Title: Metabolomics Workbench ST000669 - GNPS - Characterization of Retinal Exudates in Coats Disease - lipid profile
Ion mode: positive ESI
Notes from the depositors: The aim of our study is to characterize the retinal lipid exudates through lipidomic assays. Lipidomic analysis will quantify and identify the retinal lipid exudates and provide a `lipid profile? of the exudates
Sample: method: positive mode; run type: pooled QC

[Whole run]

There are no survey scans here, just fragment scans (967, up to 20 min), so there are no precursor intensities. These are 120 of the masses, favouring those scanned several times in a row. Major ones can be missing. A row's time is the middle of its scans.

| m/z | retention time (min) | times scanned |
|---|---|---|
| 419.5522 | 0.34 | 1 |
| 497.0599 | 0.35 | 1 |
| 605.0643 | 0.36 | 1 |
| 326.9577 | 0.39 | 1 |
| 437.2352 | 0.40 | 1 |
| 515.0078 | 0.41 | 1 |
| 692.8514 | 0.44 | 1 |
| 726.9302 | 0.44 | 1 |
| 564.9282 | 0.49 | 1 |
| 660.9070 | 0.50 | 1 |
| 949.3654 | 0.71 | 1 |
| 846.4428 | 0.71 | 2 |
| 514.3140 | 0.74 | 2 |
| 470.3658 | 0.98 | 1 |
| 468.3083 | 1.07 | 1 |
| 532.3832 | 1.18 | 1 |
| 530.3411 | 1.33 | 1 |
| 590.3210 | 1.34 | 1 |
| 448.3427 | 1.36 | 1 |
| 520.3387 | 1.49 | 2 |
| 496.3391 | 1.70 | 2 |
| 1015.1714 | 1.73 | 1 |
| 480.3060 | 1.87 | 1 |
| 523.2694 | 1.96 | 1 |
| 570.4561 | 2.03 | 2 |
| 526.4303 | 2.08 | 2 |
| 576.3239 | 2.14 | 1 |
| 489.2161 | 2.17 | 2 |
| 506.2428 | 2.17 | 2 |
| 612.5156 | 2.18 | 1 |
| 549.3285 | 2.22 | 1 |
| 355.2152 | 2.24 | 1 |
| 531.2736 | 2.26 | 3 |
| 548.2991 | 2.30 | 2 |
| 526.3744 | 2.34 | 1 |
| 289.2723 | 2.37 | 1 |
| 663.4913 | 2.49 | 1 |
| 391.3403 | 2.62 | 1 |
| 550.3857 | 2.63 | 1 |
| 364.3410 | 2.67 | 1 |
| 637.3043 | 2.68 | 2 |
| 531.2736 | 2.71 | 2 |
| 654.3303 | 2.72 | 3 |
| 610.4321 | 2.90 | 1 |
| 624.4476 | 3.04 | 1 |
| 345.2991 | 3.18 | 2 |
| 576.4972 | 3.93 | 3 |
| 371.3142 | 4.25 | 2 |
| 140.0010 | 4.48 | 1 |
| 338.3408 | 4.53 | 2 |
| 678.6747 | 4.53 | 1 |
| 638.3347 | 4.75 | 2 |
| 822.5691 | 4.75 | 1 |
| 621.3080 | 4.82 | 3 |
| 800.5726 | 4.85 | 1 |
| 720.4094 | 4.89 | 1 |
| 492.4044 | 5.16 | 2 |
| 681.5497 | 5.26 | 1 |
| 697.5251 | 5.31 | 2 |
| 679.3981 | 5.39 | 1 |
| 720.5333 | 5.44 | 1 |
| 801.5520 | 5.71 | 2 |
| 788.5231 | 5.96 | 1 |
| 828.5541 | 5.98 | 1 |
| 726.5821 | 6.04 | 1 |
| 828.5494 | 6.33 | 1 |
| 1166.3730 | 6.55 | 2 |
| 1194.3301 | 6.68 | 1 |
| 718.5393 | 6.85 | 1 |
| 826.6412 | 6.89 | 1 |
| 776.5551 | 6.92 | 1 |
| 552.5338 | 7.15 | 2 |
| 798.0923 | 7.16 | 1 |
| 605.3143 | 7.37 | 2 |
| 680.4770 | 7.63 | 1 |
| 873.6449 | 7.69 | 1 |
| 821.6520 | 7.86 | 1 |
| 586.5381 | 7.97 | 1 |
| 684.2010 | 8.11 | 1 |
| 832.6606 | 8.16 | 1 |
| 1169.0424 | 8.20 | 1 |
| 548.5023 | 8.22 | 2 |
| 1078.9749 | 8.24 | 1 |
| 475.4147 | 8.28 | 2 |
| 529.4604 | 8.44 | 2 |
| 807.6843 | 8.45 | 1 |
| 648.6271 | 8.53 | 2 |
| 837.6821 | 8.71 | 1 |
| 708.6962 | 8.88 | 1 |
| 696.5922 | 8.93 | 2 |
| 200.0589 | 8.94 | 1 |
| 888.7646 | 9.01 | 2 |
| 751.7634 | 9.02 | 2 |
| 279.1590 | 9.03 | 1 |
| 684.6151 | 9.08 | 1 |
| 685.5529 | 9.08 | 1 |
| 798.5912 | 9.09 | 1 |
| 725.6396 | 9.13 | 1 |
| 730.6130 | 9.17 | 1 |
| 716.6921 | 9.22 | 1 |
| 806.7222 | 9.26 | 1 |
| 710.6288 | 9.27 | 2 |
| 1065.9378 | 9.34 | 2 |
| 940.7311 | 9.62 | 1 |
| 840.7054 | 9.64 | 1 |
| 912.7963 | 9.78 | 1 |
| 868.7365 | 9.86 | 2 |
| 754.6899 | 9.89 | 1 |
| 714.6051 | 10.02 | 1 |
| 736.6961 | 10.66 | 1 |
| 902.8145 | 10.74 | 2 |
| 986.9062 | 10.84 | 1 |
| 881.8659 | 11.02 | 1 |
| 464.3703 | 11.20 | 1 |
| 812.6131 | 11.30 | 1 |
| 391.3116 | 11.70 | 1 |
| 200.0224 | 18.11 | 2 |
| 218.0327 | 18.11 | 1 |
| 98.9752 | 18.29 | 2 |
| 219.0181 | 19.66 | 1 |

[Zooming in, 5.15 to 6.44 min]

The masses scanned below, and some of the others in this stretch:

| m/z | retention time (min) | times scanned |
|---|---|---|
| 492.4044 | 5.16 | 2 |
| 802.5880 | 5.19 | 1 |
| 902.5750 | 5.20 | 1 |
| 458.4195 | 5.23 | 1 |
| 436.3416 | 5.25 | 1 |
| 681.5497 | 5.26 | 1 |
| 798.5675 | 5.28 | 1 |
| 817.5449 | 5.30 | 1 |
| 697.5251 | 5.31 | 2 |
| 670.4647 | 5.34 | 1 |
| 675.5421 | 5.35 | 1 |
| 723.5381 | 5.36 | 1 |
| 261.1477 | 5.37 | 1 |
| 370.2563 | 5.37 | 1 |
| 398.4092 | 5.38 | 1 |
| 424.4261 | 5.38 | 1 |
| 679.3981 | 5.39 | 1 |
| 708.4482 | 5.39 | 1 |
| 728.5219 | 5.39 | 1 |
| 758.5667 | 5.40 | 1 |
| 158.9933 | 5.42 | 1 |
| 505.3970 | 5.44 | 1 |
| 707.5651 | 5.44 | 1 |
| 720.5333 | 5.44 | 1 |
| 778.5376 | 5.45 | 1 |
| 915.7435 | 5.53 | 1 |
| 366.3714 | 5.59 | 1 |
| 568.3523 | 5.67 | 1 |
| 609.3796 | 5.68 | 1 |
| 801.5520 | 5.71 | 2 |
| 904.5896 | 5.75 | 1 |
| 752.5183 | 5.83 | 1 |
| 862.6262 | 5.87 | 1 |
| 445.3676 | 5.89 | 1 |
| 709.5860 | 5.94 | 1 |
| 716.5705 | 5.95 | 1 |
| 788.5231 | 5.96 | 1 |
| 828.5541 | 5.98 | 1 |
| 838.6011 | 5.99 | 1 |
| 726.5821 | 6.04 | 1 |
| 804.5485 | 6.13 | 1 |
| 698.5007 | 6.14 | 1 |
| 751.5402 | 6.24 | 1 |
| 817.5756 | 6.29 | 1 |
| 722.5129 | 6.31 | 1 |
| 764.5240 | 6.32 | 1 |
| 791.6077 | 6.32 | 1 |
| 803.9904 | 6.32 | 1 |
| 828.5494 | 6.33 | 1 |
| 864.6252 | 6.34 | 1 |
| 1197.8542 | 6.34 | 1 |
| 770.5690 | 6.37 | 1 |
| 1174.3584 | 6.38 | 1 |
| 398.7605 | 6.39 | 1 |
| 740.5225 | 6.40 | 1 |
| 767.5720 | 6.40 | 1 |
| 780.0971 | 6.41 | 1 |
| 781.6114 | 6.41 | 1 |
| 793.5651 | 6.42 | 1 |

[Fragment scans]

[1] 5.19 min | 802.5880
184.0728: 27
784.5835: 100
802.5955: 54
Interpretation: A weak lead: PC 36:2;O, C44H84NO9P, [M+H]+.
Assigned peaks:
184.0728 = C5H15NO4P+
784.5835 = C44H83NO8P+ loss of H2O
802.5955 = C44H85NO9P+ (precursor)

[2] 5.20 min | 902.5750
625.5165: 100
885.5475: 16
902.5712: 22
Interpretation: [M+NH4]+ of PI 38:5, C47H81O13P (rule-based lipid annotation).
Assigned peaks:
885.5475 = C47H82O13P+ loss of NH3
902.5712 = C47H85NO13P+ (precursor)

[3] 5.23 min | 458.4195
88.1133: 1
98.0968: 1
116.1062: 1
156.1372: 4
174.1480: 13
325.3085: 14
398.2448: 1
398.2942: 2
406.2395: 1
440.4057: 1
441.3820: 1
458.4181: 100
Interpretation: Ion C27H56NO4+, likely [M+H]+ of C27H55NO4; structure open.
Chance of each structure for C27H55NO4 [M+H]+:
CCCCCCCCCCCCCCCCCC(=O)OC(C)CN(CC(C)O)CC(C)O (in silico), p=0.10
something else, p=0.90
Assigned peaks:
98.0968 = C6H12N+
116.1062 = C6H14NO+
156.1372 = C9H18NO+
174.1480 = C9H20NO2+
325.3085 = C21H41O2+
458.4181 = C27H56NO4+ (precursor)

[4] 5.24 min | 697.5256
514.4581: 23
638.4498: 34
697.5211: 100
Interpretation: Lipid SM 32:1;O2 (C37H75N2O6P, [M+Na]+); chains and positions are not fixed.
Assigned peaks:
638.4498 = C34H66NNaO6P+ loss of C3H9N
697.5211 = C37H75N2NaO6P+ (precursor)

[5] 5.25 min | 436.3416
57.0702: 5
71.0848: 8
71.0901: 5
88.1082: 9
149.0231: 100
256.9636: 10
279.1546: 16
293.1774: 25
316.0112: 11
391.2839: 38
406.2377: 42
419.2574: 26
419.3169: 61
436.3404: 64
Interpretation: Ion formula C26H46NO4+; adduct and structure open. This ion alone may not settle the call.
Assigned peaks:
57.0702 = C4H9+
71.0848 = C5H11+
149.0231 = C8H5O3+
391.2839 = C24H39O4+ loss of C2H7N
419.3169 = C26H43O4+ loss of NH3
436.3404 = C26H46NO4+ (precursor)

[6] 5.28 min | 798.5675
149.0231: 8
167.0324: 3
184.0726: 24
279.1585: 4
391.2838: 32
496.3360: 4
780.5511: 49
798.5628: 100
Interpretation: Ion C44H81NO9P+, likely [M+H]+ of C44H80NO9P; structure open. Class: Glycerophospholipids.
Assigned peaks:
149.0231 = C8H5O3+
184.0726 = C5H15NO4P+
279.1585 = C16H23O4+
391.2838 = C24H39O4+
496.3360 = C24H51NO7P+
780.5511 = C44H79NO8P+ loss of H2O
798.5628 = C44H81NO9P+ (precursor)

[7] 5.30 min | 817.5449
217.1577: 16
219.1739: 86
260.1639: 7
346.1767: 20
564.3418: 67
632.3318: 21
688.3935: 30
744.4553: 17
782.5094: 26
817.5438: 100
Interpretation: Ion C48H73N4O7+, likely [M+NH4]+ of C48H69N3O7; structure open. Class: Benzene and substituted derivatives.
Chance of each structure for C48H69N3O7 [M+NH4]+:
CC(C)(C)c1cc(Cn2c(=O)n(Cc3cc(C(C)(C)C)c(O)c(C(C)(C)C)c3)c(=O)n(C(O)c3cc(C(C)(C)C)c(O)c(C(C)(C)C)c3)c2=O)cc(C(C)(C)C)c1O (in silico), p=0.12
CC(C)(C)c1cc(Cn2c(=O)n(Cc3cc(C(C)(C)C)c(O)c(C(C)(C)C)c3)c(=O)n(Cc3cc(C(C)(C)C)c(O)c(C(C)(C)CO)c3)c2=O)cc(C(C)(C)C)c1O (in silico), p=0.04
something else, p=0.84
Assigned peaks:
217.1577 = C15H21O+
219.1739 = C15H23O+
260.1639 = C16H22NO2+
346.1767 = C18H24N3O4+
564.3418 = C33H46N3O5+
632.3318 = C36H46N3O7+
688.3935 = C40H54N3O7+
744.4553 = C44H62N3O7+ loss of C4H11N
782.5094 = C48H68N3O6+ loss of H2O + NH3
817.5438 = C48H73N4O7+ (precursor)

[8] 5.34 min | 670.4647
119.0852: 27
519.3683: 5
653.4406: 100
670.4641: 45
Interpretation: Ion C40H64NO7+, likely [M+NH4]+ of C40H60O7; structure open.
Assigned peaks:
119.0852 = C9H11+
519.3683 = C31H51O6+
653.4406 = C40H61O7+ loss of NH3
670.4641 = C40H64NO7+ (precursor)

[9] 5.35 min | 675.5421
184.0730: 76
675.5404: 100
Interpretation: Appears at about the same time as scan 4, and the two masses fit one molecule, C37H75N2O6P, as [M+Na]+ there and [M+H]+ here. The ion is then C37H76N2O6P+.
Assigned peaks:
184.0730 = C5H15NO4P+
675.5404 = C37H76N2O6P+ (precursor)

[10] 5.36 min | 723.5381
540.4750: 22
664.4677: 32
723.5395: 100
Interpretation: Ion C39H77N2NaO6P+, likely [M+Na]+ of C39H77N2O6P; structure open. Class: Sphingolipids.
Assigned peaks:
664.4677 = C36H68NNaO6P+ loss of C3H9N
723.5395 = C39H77N2NaO6P+ (precursor)

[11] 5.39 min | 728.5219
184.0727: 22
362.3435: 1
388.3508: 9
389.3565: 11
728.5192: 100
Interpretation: PC 32:3, C40H74NO8P, [M+H]+; phosphatidylcholine by its class-specific fragments. Sum composition; the individual chains are not resolved.
Assigned peaks:
184.0727 = C5H15NO4P+
362.3435 = C24H44NO+
728.5192 = C40H75NO8P+ (precursor)

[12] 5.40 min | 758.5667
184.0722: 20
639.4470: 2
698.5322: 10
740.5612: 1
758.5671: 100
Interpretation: phosphatidylcholine; PC 34:2; C42H80NO8P; [M+H]+.
Assigned peaks:
184.0722 = C5H15NO4P+
740.5612 = C42H79NO7P+ loss of H2O
758.5671 = C42H81NO8P+ (precursor)

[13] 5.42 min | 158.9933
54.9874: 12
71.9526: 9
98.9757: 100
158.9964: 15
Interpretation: Likely inorganic or metal-containing ion.

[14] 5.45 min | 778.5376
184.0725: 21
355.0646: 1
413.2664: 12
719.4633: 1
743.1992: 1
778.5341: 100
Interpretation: Ion C44H77NO8P+, likely [M+H]+ of C44H76NO8P; structure open. A better scan would help confirm this.
Assigned peaks:
184.0725 = C5H15NO4P+
719.4633 = C41H68O8P+ loss of C3H9N
778.5341 = C44H77NO8P+ (precursor)

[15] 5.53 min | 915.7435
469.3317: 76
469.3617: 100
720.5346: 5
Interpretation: Ion formula probably C58H100NaO6+. This ion alone may not settle the call.
Assigned peaks:
469.3317 = C30H45O4+
469.3617 = C29H50NaO3+

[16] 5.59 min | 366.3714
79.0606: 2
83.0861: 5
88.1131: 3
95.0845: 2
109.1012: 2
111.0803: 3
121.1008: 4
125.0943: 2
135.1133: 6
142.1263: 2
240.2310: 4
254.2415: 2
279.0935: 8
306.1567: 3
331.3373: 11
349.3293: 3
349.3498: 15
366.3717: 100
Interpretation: Ion formula probably C24H48NO+. This spectrum alone may not be enough to confirm it.

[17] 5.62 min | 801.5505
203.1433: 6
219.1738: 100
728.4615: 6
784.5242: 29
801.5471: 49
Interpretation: Tentatively Irganox 3114, CC(C)(C)c1cc(Cn2c(=O)n(Cc3cc(C(C)(C)C)c(O)c(C(C)(C)C)c3)c(=O)n(Cc3cc(C(C)(C)C)c(O)c(C(C)(C)C)c3)c2=O)cc(C(C)(C)C)c1O (C48H69N3O6, [M+NH4]+). Class: Benzene and substituted derivatives.
Chance of each structure for C48H69N3O6 [M+NH4]+:
Irganox 3114, CC(C)(C)c1cc(Cn2c(=O)n(Cc3cc(C(C)(C)C)c(O)c(C(C)(C)C)c3)c(=O)n(Cc3cc(C(C)(C)C)c(O)c(C(C)(C)C)c3)c2=O)cc(C(C)(C)C)c1O, p=0.66
something else, p=0.34
Assigned peaks:
203.1433 = C14H19O+
219.1738 = C15H23O+
728.4615 = C44H62N3O6+ loss of C4H11N
784.5242 = C48H70N3O6+ loss of NH3
801.5471 = C48H73N4O6+ (precursor)

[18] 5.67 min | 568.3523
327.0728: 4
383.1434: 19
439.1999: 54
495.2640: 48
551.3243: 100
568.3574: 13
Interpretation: Ion C34H51NO4P+, likely [M+NH4]+ of C34H47O4P; structure open.
Chance of each structure for C34H47O4P [M+NH4]+:
bis(2,4-ditert-butylphenyl) phenyl phosphate, CC(C)(C)c1ccc(OP(=O)(Oc2ccccc2)Oc2ccc(C(C)(C)C)cc2C(C)(C)C)c(C(C)(C)C)c1, p=0.22
CC(C)(C)c1ccc(OP(=O)(Oc2ccc(C(C)(C)C)cc2)Oc2ccc(C(C)(C)C)cc2C(C)(C)C)cc1 (in silico), p=0.12
something else, p=0.66
Assigned peaks:
439.1999 = C26H32O4P+
495.2640 = C30H40O4P+ loss of C4H11N
551.3243 = C34H48O4P+ loss of NH3
568.3574 = C34H51NO4P+ (precursor)

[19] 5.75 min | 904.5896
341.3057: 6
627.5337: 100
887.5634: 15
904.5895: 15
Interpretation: Ion C47H87NO13P+, likely [M+NH4]+ of C47H83O13P; structure open.
Assigned peaks:
341.3057 = C21H41O3+
627.5337 = C41H71O4+
887.5634 = C47H84O13P+ loss of NH3
904.5895 = C47H87NO13P+ (precursor)

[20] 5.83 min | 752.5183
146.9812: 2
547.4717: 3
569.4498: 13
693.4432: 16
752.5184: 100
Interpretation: Ion C40H76NNaO8P+, likely [M+Na]+ of C40H76NO8P; structure open.
Assigned peaks:
146.9812 = C2H5NaO4P+
693.4432 = C37H67NaO8P+ loss of C3H9N
752.5184 = C40H76NNaO8P+ (precursor)

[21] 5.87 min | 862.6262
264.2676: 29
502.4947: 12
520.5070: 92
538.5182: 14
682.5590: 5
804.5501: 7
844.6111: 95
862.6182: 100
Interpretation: A weak lead: Hex2Cer 34:1;O2, C46H87NO13, [M+H]+.
Assigned peaks:
264.2676 = C18H34N+
502.4947 = C34H64NO+
520.5070 = C34H66NO2+
538.5182 = C34H68NO3+
682.5590 = C40H76NO7+
804.5501 = C42H78NO13+ loss of C4H10
844.6111 = C46H86NO12+ loss of H2O
862.6182 = C46H88NO13+ (precursor)

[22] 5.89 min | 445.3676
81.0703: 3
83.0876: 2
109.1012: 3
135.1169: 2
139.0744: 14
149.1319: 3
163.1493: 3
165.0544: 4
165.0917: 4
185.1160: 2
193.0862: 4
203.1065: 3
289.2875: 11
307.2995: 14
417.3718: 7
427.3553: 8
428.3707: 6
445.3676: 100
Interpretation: Ion formula C29H49O3+; adduct and structure open.
Assigned peaks:
81.0703 = C6H9+
109.1012 = C8H13+
135.1169 = C10H15+
139.0744 = C8H11O2+
149.1319 = C11H17+
165.0544 = C9H9O3+
165.0917 = C10H13O2+
185.1160 = C10H17O3+
193.0862 = C11H13O3+
203.1065 = C13H15O2+
289.2875 = C21H37+
307.2995 = C21H39O+
417.3718 = C28H49O2+ loss of CO
427.3553 = C29H47O2+ loss of H2O
445.3676 = C29H49O3+ (precursor)

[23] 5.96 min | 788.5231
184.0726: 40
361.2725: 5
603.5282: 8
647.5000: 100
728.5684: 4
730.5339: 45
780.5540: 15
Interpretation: Ion formula C45H75NO8P+; adduct and structure open.

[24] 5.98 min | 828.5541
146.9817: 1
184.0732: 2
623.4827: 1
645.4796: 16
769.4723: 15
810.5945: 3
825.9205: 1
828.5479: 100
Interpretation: Ion formula probably C46H80NNaO8P+. A better scan would help confirm this.
Assigned peaks:
146.9817 = C2H5NaO4P+
769.4723 = C43H71NaO8P+ loss of C3H9N
828.5479 = C46H80NNaO8P+ (precursor)

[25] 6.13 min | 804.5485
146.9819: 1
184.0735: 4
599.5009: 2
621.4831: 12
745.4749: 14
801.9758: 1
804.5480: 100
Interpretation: Ion C44H80NNaO8P+, likely [M+Na]+ of C44H80NO8P; structure open.
Assigned peaks:
146.9819 = C2H5NaO4P+
745.4749 = C41H71NaO8P+ loss of C3H9N
804.5480 = C44H80NNaO8P+ (precursor)

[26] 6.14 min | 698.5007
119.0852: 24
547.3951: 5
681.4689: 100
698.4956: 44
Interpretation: Ion formula probably C42H68NO7+.
Chance of each structure for C42H64O7 [M+NH4]+:
CCCCCCCCCCCCCCCCCC(=O)OCC(O)C1OC(c2ccc(C)c(C)c2)OC2COC(c3ccc(C)c(C)c3)OC21, p=0.14
something else, p=0.86
Assigned peaks:
119.0852 = C9H11+
547.3951 = C33H55O6+
681.4689 = C42H65O7+ loss of NH3
698.4956 = C42H68NO7+ (precursor)

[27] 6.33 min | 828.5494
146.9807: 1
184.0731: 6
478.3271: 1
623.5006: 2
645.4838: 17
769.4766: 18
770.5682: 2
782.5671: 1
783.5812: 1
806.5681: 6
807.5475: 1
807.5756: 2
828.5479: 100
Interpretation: Ion C46H80NNaO8P+, likely [M+Na]+ of C46H80NO8P; structure open. Class: Glycerophospholipids.
Assigned peaks:
146.9807 = C2H5NaO4P+
769.4766 = C43H71NaO8P+ loss of C3H9N
828.5479 = C46H80NNaO8P+ (precursor)

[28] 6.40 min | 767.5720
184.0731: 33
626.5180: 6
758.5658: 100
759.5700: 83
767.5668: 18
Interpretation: Ion formula probably C44H81NO7P+. What was isolated is the M+1 isotope of that ion.

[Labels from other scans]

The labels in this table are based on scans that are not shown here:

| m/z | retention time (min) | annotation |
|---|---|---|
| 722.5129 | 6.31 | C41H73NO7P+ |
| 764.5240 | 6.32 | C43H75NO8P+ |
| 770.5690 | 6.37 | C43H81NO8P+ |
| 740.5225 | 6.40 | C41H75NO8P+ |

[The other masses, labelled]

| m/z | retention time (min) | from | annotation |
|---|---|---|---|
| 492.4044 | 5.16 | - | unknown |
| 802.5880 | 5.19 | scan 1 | tentatively PC 36:2;O, C44H84NO9P [M+H]+ |
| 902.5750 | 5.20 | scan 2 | PI 38:5, C47H81O13P [M+NH4]+ |
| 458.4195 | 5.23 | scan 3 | probably C27H55NO4 [M+H]+ |
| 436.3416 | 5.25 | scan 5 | probably C26H46NO4+ |
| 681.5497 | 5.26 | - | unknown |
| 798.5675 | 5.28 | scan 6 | probably C44H80NO9P [M+H]+ |
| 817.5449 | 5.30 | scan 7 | probably C48H69N3O7 [M+NH4]+ |
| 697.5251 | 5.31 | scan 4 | SM 32:1;O2, C37H75N2O6P [M+Na]+ |
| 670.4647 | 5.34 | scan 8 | probably C40H60O7 [M+NH4]+ |
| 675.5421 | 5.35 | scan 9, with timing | probably [M+H]+ of the molecule that gives 697.5251 (SM 32:1;O2) |
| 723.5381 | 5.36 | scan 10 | probably C39H77N2O6P [M+Na]+ |
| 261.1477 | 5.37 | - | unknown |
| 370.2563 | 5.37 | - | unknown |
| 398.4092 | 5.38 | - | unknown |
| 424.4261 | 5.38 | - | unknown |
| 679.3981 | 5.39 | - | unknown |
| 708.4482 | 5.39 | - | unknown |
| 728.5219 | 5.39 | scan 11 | PC 32:3, C40H74NO8P [M+H]+ |
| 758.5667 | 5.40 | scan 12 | PC 34:2, C42H80NO8P [M+H]+ |
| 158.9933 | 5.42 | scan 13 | probably an inorganic or metal-containing ion |
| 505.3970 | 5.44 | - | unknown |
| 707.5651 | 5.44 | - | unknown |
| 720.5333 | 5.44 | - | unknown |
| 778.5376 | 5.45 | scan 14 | probably C44H76NO8P [M+H]+ |
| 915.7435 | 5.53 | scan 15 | tentatively C58H100NaO6+ |
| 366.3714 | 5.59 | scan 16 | tentatively C24H48NO+ |
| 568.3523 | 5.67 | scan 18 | probably C34H47O4P [M+NH4]+ |
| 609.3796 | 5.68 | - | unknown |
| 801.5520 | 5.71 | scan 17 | tentatively Irganox 3114, C48H69N3O6 [M+NH4]+, usually a lab contaminant |
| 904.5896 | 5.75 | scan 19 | probably C47H83O13P [M+NH4]+ |
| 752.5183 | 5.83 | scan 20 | probably C40H76NO8P [M+Na]+ |
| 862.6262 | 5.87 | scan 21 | tentatively Hex2Cer 34:1;O2, C46H87NO13 [M+H]+ |
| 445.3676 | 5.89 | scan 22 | C29H49O3+ |
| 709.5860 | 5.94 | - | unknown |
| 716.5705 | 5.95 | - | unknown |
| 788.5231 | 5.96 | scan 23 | probably C45H75NO8P+ |
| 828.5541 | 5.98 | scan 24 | tentatively C46H80NNaO8P+ |
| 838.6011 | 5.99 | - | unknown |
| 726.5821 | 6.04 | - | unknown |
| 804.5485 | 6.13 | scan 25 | probably C44H80NO8P [M+Na]+ |
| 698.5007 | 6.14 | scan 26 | tentatively C42H68NO7+ |
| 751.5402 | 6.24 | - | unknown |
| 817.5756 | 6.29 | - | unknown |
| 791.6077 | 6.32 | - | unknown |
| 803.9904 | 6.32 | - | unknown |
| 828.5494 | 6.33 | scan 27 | probably C46H80NO8P [M+Na]+ |
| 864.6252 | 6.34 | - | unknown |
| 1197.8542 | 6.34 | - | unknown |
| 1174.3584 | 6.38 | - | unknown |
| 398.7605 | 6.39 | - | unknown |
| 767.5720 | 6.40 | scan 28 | perhaps an isotope peak of C44H81NO7P+ |
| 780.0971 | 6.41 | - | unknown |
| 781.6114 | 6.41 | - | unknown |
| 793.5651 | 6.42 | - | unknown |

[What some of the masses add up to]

- At 5.31 min, 2 masses probably come from one molecule, SM 32:1;O2 (C37H75N2O6P): 697.5251 [M+Na]+ and 675.5421 [M+H]+.